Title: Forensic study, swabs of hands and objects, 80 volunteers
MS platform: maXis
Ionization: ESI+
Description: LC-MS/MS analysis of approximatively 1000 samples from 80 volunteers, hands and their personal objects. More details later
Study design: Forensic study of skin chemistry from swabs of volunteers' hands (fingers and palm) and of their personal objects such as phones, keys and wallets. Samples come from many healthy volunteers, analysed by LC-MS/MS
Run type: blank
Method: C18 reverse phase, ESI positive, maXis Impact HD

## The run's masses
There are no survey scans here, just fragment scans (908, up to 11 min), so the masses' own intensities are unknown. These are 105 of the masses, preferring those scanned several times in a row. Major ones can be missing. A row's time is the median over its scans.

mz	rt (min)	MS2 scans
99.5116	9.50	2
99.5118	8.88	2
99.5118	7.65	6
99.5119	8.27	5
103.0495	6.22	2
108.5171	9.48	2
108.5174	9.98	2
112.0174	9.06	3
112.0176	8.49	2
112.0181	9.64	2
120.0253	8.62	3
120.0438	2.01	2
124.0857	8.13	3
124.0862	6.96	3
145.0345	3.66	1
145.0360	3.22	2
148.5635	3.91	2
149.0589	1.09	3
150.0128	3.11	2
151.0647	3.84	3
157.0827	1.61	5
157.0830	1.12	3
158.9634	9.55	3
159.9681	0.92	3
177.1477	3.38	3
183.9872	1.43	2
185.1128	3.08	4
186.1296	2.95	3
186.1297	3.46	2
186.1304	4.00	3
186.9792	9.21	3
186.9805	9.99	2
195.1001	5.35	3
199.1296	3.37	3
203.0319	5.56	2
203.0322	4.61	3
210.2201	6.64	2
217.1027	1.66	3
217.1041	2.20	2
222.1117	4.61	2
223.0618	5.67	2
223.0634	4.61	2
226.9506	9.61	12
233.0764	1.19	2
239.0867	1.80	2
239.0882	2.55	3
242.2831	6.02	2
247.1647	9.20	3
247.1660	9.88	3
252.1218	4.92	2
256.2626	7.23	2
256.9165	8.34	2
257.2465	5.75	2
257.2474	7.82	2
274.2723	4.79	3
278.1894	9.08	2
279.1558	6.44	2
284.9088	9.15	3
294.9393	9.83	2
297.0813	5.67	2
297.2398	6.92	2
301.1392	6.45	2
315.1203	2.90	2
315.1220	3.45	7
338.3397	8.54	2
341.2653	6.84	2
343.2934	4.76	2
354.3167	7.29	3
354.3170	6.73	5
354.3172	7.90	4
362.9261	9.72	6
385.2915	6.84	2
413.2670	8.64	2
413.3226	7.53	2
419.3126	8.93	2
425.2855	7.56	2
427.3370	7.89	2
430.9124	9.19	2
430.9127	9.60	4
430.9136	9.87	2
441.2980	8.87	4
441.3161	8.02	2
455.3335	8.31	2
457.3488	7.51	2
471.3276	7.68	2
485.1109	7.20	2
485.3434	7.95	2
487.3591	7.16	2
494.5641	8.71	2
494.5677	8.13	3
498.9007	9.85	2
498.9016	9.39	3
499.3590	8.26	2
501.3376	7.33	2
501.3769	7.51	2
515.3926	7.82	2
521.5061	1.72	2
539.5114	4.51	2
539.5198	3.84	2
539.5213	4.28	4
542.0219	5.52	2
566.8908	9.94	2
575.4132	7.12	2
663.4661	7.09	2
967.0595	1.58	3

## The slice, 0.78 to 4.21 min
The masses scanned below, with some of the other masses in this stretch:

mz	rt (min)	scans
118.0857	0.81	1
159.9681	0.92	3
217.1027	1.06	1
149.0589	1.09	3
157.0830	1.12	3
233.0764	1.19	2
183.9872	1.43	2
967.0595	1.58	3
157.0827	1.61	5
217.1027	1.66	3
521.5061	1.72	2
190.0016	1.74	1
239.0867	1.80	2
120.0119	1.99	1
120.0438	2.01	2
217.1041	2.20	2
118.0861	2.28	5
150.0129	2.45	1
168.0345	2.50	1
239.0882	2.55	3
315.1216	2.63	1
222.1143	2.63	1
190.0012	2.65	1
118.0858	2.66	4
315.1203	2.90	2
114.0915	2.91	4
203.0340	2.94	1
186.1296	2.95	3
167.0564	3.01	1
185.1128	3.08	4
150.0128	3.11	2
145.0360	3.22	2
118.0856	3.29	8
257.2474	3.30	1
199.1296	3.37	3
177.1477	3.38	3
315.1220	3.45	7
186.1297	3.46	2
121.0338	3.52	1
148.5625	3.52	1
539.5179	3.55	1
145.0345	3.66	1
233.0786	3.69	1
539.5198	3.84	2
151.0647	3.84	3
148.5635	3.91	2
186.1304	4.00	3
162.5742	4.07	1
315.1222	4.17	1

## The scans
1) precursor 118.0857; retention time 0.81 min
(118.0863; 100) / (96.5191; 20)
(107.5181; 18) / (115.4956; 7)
Ion formula probably C5H12NO2+. A better scan would help confirm this.

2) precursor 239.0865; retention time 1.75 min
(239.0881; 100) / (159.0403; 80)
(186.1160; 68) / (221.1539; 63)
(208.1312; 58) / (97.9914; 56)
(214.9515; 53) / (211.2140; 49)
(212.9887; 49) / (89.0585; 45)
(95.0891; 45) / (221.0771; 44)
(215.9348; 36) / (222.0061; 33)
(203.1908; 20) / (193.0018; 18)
Precursor loses H2O to 221.0771. No confident formula. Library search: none.

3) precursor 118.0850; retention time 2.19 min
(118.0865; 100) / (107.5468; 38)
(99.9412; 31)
Ion formula probably C5H12NO2+. A better scan would help confirm this.

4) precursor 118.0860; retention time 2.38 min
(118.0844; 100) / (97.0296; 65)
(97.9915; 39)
Composition C5H12NO2+; not identified further.

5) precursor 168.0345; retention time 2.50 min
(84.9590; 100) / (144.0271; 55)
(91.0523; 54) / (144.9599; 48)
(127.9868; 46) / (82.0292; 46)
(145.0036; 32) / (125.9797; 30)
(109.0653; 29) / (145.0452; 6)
No confident formula. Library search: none.

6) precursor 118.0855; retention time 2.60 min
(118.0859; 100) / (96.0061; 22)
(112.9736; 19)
Ion formula probably C5H12NO2+. A better scan would help confirm this.

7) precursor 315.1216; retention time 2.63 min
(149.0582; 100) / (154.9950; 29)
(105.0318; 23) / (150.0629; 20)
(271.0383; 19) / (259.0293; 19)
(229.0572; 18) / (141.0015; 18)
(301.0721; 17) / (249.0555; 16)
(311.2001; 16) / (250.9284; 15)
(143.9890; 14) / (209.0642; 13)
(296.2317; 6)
Ion formula probably C18H19O5+. Some main peaks are unassigned, so the spectrum may be mixed.

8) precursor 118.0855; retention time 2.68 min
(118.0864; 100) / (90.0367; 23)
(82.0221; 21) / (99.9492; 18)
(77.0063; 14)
Ion formula probably C5H12NO2+.

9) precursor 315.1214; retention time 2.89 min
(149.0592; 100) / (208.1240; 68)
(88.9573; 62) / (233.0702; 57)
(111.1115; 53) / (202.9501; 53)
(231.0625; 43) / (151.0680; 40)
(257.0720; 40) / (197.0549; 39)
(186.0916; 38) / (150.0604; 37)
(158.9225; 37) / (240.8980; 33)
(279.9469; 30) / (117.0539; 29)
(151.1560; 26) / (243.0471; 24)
Ion formula probably C18H19O5+. A better scan would help confirm this. Some main peaks are unassigned, so the spectrum may be mixed.

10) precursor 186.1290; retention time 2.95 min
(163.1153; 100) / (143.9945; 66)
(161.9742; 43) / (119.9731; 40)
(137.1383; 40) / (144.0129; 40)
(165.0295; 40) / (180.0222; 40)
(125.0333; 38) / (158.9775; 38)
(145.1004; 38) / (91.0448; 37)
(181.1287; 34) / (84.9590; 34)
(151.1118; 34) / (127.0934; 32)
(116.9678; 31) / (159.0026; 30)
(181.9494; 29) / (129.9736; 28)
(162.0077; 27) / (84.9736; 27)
No confident formula. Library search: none.

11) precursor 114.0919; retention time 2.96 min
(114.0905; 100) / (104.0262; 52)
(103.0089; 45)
Ion formula probably C6H12NO+. A better scan would help confirm this.

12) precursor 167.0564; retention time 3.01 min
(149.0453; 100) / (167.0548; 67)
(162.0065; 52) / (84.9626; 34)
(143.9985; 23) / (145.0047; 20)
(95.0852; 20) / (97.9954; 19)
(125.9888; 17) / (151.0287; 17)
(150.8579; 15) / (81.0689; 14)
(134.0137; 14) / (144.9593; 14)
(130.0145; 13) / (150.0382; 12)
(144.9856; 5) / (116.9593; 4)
Precursor loses H2O to 149.0453. No confident formula. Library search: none.

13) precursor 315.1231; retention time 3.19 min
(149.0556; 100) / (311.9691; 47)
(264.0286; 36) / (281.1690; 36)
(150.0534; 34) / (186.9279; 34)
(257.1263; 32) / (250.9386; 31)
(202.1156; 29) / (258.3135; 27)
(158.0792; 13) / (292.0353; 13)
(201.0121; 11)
Ion formula probably C18H19O5+. A better scan would help confirm this. Some main peaks are unassigned, so the spectrum may be mixed.

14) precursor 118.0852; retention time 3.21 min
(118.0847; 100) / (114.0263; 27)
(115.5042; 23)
Ion formula probably C5H12NO2+. A better scan would help confirm this.

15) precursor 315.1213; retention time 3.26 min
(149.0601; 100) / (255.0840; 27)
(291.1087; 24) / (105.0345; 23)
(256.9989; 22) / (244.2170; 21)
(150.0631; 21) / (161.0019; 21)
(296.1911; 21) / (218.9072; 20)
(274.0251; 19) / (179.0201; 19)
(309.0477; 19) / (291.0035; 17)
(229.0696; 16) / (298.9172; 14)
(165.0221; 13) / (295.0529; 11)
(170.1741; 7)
[M+H]+ of C18H18O5; best candidate, uncertain: Diethylene glycol dibenzoate, O=C(OCCOCCOC(=O)c1ccccc1)c1ccccc1. Some main peaks are unassigned, so the spectrum may be mixed.

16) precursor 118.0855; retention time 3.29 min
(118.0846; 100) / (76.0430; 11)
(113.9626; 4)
Ion formula probably C5H12NO2+. A better scan would help confirm this.

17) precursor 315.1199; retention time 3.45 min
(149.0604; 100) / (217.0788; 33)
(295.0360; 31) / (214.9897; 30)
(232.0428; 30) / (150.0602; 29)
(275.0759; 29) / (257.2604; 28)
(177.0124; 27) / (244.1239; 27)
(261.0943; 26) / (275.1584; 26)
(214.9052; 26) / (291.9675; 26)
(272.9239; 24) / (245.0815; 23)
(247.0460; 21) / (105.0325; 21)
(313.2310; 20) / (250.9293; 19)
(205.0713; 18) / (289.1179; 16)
Ion formula probably C18H19O5+. A better scan would help confirm this. Some main peaks are unassigned, so the spectrum may be mixed.

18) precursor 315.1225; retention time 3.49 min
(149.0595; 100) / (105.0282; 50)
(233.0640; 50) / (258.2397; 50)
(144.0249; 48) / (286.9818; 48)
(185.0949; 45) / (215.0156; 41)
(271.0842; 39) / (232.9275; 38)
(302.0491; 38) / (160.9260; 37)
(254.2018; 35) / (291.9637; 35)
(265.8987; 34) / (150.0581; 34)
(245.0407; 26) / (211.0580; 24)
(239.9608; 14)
Ion formula probably C18H19O5+. A better scan would help confirm this. Some main peaks are unassigned, so the spectrum may be mixed.

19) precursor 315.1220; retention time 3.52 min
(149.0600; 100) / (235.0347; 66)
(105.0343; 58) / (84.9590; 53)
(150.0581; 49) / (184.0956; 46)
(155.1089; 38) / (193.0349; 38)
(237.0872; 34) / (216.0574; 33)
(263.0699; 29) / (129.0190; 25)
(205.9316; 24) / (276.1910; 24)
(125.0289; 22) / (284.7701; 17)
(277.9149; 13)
[M+H]+ of C18H18O5; best candidate, uncertain: Diethylene glycol dibenzoate, O=C(OCCOCCOC(=O)c1ccccc1)c1ccccc1. Some main peaks are unassigned, so the spectrum may be mixed.

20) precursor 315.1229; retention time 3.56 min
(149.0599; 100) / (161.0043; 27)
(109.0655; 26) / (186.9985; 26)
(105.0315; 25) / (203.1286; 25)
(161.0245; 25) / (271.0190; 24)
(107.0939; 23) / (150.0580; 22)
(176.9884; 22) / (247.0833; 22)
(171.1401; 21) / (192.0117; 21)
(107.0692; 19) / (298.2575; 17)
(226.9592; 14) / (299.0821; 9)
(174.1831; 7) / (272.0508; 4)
Ion formula probably C18H19O5+. A better scan would help confirm this. Some main peaks are unassigned, so the spectrum may be mixed.

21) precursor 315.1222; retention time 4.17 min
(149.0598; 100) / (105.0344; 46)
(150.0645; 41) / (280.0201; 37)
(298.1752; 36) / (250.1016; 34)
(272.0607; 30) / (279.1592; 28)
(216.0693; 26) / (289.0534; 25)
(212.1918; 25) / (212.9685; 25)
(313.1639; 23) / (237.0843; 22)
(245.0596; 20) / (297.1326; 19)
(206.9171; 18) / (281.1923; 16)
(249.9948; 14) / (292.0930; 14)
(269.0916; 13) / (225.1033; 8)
Ion formula probably C18H19O5+. Some main peaks are unassigned, so the spectrum may be mixed.

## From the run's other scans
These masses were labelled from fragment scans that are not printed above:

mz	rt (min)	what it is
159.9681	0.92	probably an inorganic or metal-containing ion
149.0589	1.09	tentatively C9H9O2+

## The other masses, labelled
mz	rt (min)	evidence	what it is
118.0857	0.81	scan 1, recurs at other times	tentatively C5H12NO2+ (perhaps background, or a peak's tail)
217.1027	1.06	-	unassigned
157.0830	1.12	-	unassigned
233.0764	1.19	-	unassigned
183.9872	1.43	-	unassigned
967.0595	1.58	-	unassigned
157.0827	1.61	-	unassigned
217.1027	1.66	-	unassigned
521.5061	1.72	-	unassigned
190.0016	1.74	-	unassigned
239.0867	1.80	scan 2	unassigned
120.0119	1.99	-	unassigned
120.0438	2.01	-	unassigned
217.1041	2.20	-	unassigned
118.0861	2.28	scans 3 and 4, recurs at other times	tentatively C5H12NO2+ (perhaps background, or a peak's tail)
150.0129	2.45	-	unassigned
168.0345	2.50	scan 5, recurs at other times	unassigned (perhaps background, or a peak's tail)
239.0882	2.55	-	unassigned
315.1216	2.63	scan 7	tentatively C18H19O5+ (the spectrum may be mixed)
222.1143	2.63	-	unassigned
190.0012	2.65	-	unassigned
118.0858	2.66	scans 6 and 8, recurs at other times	tentatively C5H12NO2+ (perhaps background, or a peak's tail)
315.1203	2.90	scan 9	tentatively C18H19O5+ (the spectrum may be mixed)
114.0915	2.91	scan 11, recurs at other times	tentatively C6H12NO+ (perhaps background, or a peak's tail)
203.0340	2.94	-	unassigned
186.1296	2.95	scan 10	unassigned
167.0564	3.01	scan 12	unassigned
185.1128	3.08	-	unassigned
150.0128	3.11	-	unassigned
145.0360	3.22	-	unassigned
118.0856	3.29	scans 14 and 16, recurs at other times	tentatively C5H12NO2+ (perhaps background, or a peak's tail)
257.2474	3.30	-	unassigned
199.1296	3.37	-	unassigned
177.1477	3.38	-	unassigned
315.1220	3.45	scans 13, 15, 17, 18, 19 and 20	tentatively Diethylene glycol dibenzoate, C18H18O5 [M+H]+ (the spectrum may be mixed), usually a lab contaminant
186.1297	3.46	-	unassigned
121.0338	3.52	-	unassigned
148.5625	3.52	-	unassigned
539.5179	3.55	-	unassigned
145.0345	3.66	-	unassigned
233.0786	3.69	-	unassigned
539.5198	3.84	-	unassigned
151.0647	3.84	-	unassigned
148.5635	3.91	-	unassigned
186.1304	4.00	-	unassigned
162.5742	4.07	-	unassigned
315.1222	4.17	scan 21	tentatively C18H19O5+ (the spectrum may be mixed)